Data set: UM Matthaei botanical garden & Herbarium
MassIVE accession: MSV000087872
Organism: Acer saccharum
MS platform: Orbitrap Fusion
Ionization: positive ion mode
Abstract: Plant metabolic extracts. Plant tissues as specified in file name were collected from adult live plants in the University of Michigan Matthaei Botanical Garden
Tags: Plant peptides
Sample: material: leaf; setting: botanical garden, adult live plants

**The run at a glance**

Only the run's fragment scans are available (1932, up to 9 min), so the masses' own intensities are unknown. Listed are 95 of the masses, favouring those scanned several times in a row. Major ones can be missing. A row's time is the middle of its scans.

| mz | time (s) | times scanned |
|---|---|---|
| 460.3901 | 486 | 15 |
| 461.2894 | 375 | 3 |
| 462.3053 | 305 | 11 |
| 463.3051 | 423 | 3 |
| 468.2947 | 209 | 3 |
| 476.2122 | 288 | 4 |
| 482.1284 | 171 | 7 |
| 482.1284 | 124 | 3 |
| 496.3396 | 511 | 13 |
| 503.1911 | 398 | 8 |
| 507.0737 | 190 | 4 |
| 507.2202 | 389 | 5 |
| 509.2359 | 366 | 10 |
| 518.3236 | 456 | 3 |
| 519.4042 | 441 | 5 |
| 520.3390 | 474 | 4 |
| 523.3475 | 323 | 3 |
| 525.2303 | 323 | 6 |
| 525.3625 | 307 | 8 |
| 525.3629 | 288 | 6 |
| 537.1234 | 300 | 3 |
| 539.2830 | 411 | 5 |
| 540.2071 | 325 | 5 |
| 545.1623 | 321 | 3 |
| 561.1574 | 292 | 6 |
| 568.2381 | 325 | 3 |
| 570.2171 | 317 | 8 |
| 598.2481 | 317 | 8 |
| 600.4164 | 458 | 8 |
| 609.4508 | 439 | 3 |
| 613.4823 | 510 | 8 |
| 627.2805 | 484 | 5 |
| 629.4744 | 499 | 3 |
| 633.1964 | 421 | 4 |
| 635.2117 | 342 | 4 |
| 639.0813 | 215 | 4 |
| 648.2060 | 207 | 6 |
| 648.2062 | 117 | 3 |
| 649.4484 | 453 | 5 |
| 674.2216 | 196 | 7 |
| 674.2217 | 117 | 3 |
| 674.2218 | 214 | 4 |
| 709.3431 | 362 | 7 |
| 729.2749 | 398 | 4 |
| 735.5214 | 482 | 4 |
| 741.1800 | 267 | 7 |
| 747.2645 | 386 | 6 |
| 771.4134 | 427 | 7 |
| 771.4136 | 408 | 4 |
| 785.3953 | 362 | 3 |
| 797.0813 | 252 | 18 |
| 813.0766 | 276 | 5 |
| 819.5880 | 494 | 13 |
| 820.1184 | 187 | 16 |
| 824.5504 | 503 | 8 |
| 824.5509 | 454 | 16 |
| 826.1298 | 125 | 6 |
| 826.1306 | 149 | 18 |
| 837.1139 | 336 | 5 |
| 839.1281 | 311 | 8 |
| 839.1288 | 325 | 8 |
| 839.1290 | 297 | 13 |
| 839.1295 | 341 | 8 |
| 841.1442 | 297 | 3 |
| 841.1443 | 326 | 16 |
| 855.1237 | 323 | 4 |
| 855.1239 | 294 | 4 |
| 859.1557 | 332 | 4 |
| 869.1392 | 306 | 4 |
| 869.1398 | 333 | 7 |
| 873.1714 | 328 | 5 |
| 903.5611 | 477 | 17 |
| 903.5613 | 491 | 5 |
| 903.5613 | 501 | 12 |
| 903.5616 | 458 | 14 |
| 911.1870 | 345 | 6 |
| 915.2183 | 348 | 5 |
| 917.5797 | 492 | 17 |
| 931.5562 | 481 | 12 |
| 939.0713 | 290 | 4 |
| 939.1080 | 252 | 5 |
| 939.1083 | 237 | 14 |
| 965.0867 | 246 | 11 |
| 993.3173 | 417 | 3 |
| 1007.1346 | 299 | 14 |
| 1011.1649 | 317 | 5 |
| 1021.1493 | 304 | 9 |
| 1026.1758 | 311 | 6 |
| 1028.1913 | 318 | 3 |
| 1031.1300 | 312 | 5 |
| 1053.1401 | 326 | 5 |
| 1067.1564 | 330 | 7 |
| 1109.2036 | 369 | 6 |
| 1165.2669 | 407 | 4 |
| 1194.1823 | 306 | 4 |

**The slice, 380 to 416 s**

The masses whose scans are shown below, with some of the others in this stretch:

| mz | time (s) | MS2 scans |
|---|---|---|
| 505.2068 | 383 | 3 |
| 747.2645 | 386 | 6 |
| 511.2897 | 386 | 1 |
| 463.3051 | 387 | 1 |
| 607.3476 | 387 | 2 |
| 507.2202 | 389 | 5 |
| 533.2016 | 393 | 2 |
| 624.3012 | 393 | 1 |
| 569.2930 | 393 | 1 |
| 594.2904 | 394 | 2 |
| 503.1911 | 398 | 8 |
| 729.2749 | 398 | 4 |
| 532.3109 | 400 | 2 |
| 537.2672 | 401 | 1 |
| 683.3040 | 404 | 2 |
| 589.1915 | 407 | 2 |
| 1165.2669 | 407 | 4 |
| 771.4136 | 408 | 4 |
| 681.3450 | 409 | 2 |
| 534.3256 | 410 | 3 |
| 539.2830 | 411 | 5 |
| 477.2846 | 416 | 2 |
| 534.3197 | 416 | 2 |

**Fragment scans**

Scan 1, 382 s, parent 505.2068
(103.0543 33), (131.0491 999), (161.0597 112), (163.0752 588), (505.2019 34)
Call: The ion is C26H33O10+. Estimated probability 0.96.
Assigned peaks: 505.2019 C26H33O10+ (precursor); 163.0752 C10H11O2+; 161.0597 C10H9O2+; 131.0491 C9H7O+

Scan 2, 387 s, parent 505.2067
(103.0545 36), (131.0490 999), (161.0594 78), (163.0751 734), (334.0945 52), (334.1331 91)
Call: The ion is C26H33O10+. Estimated probability 0.96.
Assigned peaks: 163.0751 C10H11O2+; 161.0594 C10H9O2+; 131.0490 C9H7O+

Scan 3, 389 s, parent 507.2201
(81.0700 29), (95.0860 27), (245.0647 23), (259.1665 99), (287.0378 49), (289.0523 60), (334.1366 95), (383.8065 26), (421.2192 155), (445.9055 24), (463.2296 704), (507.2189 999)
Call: Likely formula C24H36O10 ([M+Na]+, ion C24H36NaO10+). Estimated probability 0.93. Class: Prenol lipids.
Assigned peaks: 507.2189 C24H36NaO10+ (precursor); 463.2296 C23H36NaO8+ (loss of CO2); 421.2192 C21H34NaO7+ (loss of C3H2O3); 289.0523 C9H14NaO9+; 287.0378 C9H12NaO9+; 259.1665 C15H24NaO2+; 81.0700 C6H9+

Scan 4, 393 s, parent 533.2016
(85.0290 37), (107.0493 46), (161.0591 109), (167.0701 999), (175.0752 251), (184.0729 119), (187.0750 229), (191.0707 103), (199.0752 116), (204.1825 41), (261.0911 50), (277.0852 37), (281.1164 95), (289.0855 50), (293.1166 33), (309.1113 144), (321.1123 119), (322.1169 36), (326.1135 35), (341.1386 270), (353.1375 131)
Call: [M+H-H2O]+ of C27H34O12; a weak lead is COc1cc(C2Oc3c(OC)cc(C=CCO)cc3C2COC2OC(CO)C(O)C(O)C2O)cc(OC)c1O or something close to it. Estimated probability 0.51. Class: 2-arylbenzofuran flavonoids.
Assigned peaks: 353.1375 C21H21O5+ (loss of C6H12O6); 341.1386 C20H21O5+ (loss of C7H12O6); 321.1123 C20H17O4+; 309.1113 C19H17O4+; 289.0855 C19H13O3+; 281.1164 C18H17O3+; 261.0911 C18H13O2+; 199.0752 C13H11O2+; 191.0707 C11H11O3+; 187.0750 C12H11O2+; 175.0752 C11H11O2+; 167.0701 C9H11O3+; 161.0591 C10H9O2+; 107.0493 C7H7O+

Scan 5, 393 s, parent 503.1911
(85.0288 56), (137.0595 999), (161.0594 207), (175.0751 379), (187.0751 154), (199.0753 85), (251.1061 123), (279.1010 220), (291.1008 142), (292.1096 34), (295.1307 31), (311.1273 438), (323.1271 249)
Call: The ion is C26H31O10+. Estimated probability 1.00.
Assigned peaks: 323.1271 C20H19O4+ (loss of C6H12O6); 311.1273 C19H19O4+ (loss of C7H12O6); 291.1008 C19H15O3+; 279.1010 C18H15O3+; 251.1061 C17H15O2+; 199.0753 C13H11O2+; 187.0751 C12H11O2+; 175.0751 C11H11O2+; 161.0594 C10H9O2+; 137.0595 C8H9O2+; 85.0288 C4H5O2+

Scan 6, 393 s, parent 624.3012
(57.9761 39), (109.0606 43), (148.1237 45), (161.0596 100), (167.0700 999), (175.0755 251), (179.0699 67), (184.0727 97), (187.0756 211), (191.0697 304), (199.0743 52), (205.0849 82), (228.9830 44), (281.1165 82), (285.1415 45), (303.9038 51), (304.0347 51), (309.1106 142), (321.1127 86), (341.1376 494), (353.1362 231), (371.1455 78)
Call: Likely formula C31H42O12 ([M+NH4]+, ion C31H46NO12+). Estimated probability 0.88.
Assigned peaks: 341.1376 C20H21O5+; 321.1127 C20H17O4+; 309.1106 C19H17O4+; 281.1165 C18H17O3+; 205.0849 C12H13O3+; 199.0743 C13H11O2+; 191.0697 C11H11O3+; 187.0756 C12H11O2+; 179.0699 C10H11O3+; 175.0755 C11H11O2+; 167.0700 C9H11O3+; 161.0596 C10H9O2+
Possible structures for C31H42O12 [M+NH4]+ (probability): CCCCOCC=Cc1cc(OC)c2c(c1)C(COC1OC(CO)C(O)C(O)C1O)C(c1cc(OC)c(O)c(OC)c1)O2 (in silico): 0.12; CCCCOCC=Cc1cc(OC)c2c(c1)C(CO)C(c1cc(OC)c(OC3OC(CO)C(O)C(O)C3O)c(OC)c1)O2 (in silico): 0.05; something else: 0.83

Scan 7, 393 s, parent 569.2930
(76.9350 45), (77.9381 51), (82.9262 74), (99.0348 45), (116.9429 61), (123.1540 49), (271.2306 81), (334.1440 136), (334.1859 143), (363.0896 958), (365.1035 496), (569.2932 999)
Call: Best ion formula, uncertain: C27H46NaO11+. Estimated probability 0.66.
Assigned peaks: 569.2932 C27H46NaO11+ (precursor); 365.1035 C12H22NaO11+; 363.0896 C12H20NaO11+

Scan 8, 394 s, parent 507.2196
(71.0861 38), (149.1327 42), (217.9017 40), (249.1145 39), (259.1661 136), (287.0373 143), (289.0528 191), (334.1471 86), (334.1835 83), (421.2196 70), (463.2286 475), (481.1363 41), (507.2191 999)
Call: Likely formula C24H36O10 ([M+Na]+, ion C24H36NaO10+). Estimated probability 0.93.
Assigned peaks: 507.2191 C24H36NaO10+ (precursor); 463.2286 C23H36NaO8+ (loss of CO2); 421.2196 C21H34NaO7+ (loss of C3H2O3); 289.0528 C9H14NaO9+; 287.0373 C9H12NaO9+; 259.1661 C15H24NaO2+; 149.1327 C11H17+; 71.0861 C5H11+

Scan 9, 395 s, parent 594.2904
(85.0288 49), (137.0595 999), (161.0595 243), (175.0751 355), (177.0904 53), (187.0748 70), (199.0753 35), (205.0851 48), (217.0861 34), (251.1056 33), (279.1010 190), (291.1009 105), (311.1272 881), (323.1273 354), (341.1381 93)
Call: Likely formula C30H40O11 ([M+NH4]+, ion C30H44NO11+). Estimated probability 0.98. Class: 2-arylbenzofuran flavonoids.
Assigned peaks: 341.1381 C20H21O5+; 323.1273 C20H19O4+; 311.1272 C19H19O4+; 291.1009 C19H15O3+; 279.1010 C18H15O3+; 205.0851 C12H13O3+; 187.0748 C12H11O2+; 177.0904 C11H13O2+; 175.0751 C11H11O2+; 161.0595 C10H9O2+; 137.0595 C8H9O2+; 85.0288 C4H5O2+
Possible structures for C30H40O11 [M+NH4]+ (probability): CCCCOCC=Cc1cc(OC)c2c(c1)C(CO)C(c1ccc(OC3OC(CO)C(O)C(O)C3O)c(OC)c1)O2 (in silico): 0.12; something else: 0.88

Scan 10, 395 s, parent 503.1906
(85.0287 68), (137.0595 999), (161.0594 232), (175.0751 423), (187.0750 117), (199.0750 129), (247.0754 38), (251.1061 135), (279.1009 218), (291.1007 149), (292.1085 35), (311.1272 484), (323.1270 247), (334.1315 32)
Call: The ion is C26H31O10+. Estimated probability 1.00.
Assigned peaks: 323.1270 C20H19O4+ (loss of C6H12O6); 311.1272 C19H19O4+ (loss of C7H12O6); 291.1007 C19H15O3+; 279.1009 C18H15O3+; 251.1061 C17H15O2+; 199.0750 C13H11O2+; 187.0750 C12H11O2+; 175.0751 C11H11O2+; 161.0594 C10H9O2+; 137.0595 C8H9O2+; 85.0287 C4H5O2+

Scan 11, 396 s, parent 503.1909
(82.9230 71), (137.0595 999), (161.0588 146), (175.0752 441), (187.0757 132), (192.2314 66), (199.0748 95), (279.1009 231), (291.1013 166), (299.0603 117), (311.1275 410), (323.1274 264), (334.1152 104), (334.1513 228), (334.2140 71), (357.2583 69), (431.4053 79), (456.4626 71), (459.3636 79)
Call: The ion is C26H31O10+. Estimated probability 1.00.
Assigned peaks: 323.1274 C20H19O4+ (loss of C6H12O6); 311.1275 C19H19O4+ (loss of C7H12O6); 291.1013 C19H15O3+; 279.1009 C18H15O3+; 199.0748 C13H11O2+; 187.0757 C12H11O2+; 175.0752 C11H11O2+; 161.0588 C10H9O2+; 137.0595 C8H9O2+

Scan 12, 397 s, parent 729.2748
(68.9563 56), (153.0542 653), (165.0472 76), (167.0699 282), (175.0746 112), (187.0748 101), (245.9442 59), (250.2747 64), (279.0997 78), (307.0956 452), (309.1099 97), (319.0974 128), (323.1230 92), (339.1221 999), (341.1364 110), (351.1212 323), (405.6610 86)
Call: The ion is C37H45O15+. Estimated probability 0.92.
Assigned peaks: 351.1212 C21H19O5+; 339.1221 C20H19O5+; 319.0974 C20H15O4+; 307.0956 C19H15O4+; 187.0748 C12H11O2+; 175.0746 C11H11O2+; 167.0699 C9H11O3+; 153.0542 C8H9O3+

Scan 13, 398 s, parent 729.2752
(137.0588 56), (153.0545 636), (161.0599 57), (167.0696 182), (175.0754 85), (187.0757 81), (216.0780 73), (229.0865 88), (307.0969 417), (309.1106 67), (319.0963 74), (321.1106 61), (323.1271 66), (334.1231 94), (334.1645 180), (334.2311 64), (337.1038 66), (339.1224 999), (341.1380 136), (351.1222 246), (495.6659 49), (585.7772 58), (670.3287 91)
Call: The ion is C37H45O15+. Estimated probability 0.92.
Assigned peaks: 351.1222 C21H19O5+; 341.1380 C20H21O5+; 339.1224 C20H19O5+; 323.1271 C20H19O4+; 321.1106 C20H17O4+; 319.0963 C20H15O4+; 309.1106 C19H17O4+; 307.0969 C19H15O4+; 229.0865 C14H13O3+; 187.0757 C12H11O2+; 175.0754 C11H11O2+; 167.0696 C9H11O3+; 161.0599 C10H9O2+; 153.0545 C8H9O3+; 137.0588 C8H9O2+

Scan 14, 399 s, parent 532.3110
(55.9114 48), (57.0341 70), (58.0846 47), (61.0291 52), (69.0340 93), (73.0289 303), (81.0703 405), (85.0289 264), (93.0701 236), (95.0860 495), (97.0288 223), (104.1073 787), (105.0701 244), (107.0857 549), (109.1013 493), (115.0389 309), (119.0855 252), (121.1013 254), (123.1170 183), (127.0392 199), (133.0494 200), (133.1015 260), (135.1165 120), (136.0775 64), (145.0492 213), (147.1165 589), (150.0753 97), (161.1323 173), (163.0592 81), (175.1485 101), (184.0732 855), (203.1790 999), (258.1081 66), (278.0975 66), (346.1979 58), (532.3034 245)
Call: By mass alone: 161.1323 C12H17+, 147.1165 C11H15+, 135.1165 C10H15+, 133.1015 C10H13+, 123.1170 C9H15+, 121.1013 C9H13+, 119.0855 C9H11+, 115.0389 C5H7O3+, 109.1013 C8H13+, 107.0857 C8H11+, 105.0701 C8H9+, 104.1073 C5H14NO+, 97.0288 C5H5O2+, 95.0860 C7H11+, 93.0701 C7H9+, 85.0289 C4H5O2+, 81.0703 C6H9+, 73.0289 C3H5O2+, 69.0340 C4H5O+, 61.0291 C2H5O2+, 57.0341 C3H5O+. Formula: undetermined. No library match.

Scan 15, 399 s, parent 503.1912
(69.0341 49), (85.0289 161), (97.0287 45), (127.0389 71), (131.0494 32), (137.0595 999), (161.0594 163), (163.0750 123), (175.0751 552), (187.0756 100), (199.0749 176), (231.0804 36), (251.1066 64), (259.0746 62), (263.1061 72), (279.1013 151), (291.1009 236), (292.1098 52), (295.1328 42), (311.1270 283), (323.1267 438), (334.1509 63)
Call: The ion is C26H31O10+. Estimated probability 1.00.
Assigned peaks: 323.1267 C20H19O4+ (loss of C6H12O6); 311.1270 C19H19O4+ (loss of C7H12O6); 295.1328 C19H19O3+; 291.1009 C19H15O3+; 279.1013 C18H15O3+; 263.1061 C18H15O2+; 259.0746 C18H11O2+; 251.1066 C17H15O2+; 199.0749 C13H11O2+; 187.0756 C12H11O2+; 175.0751 C11H11O2+; 163.0750 C10H11O2+; 161.0594 C10H9O2+; 137.0595 C8H9O2+; 97.0287 C5H5O2+; 85.0289 C4H5O2+; 69.0341 C4H5O+

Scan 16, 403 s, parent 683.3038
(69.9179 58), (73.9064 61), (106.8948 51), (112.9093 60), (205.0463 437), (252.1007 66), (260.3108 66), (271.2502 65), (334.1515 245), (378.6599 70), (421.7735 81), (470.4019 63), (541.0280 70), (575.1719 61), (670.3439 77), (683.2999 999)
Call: Best ion formula, uncertain: C35H48NaO12+.

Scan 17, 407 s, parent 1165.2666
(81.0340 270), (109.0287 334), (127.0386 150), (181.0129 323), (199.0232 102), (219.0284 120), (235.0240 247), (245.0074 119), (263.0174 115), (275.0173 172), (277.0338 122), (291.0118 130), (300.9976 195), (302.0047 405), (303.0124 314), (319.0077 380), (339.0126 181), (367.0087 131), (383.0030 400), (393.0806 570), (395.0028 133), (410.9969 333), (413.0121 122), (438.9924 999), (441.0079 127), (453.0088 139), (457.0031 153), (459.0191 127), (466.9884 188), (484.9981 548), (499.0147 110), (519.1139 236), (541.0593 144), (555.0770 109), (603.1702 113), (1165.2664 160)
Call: By mass alone: 109.0287 C6H5O2+, 81.0340 C5H5O+. Formula: undetermined. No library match.

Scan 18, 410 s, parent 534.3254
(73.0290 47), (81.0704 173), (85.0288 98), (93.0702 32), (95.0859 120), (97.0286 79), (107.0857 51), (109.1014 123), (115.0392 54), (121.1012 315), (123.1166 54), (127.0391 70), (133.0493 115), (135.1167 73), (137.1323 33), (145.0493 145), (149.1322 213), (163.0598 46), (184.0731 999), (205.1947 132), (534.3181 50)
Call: By mass alone: 149.1322 C11H17+, 135.1167 C10H15+, 123.1166 C9H15+, 121.1012 C9H13+, 115.0392 C5H7O3+, 109.1014 C8H13+, 107.0857 C8H11+, 97.0286 C5H5O2+, 95.0859 C7H11+, 85.0288 C4H5O2+, 81.0704 C6H9+. Tentative formulas, best first: C30H48NO5S+, score 0.39. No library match.

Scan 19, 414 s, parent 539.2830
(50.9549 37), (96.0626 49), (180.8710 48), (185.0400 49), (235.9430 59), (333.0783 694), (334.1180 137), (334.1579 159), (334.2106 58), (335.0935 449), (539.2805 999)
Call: Best ion formula, uncertain: C26H44NaO10+. Estimated probability 0.79.
Assigned peaks: 539.2805 C26H44NaO10+ (precursor); 335.0935 C11H20NaO10+; 333.0783 C11H18NaO10+
Possible structures for C26H44O10 [M+Na]+ (probability): CC1CCC(C(C)(C)OC2OC(COC3OCC(O)C(O)C3O)C(O)C(O)C2O)CC2=C1CCC2C: 0.13; something else: 0.87

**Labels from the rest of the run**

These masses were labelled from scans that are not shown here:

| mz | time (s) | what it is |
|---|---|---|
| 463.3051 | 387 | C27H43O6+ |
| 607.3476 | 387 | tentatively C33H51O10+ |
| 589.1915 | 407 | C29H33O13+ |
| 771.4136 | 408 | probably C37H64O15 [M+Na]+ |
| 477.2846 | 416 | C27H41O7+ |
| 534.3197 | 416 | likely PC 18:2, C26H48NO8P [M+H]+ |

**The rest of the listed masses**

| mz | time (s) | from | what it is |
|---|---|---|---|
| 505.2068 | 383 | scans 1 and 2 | C26H33O10+ |
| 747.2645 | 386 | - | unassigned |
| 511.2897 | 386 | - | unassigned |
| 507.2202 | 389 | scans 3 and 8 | probably C24H36O10 [M+Na]+ |
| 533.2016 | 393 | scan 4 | tentatively COc1cc(C2Oc3c(OC)cc(C=CCO)cc3C2COC2OC(CO)C(O)C(O)C2O)cc(OC)c1O or an isomer, C27H34O12 [M+H-H2O]+ |
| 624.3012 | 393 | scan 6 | probably C31H42O12 [M+NH4]+ |
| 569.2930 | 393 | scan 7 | tentatively C27H46NaO11+ |
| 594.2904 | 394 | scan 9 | probably C30H40O11 [M+NH4]+ |
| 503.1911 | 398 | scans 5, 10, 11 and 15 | C26H31O10+ |
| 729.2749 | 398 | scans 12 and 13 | C37H45O15+ |
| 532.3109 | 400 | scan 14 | unassigned |
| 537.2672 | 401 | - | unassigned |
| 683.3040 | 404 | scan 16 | tentatively C35H48NaO12+ |
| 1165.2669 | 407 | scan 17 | unassigned |
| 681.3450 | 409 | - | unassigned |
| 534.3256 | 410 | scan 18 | unassigned |
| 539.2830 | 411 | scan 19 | tentatively C26H44NaO10+ |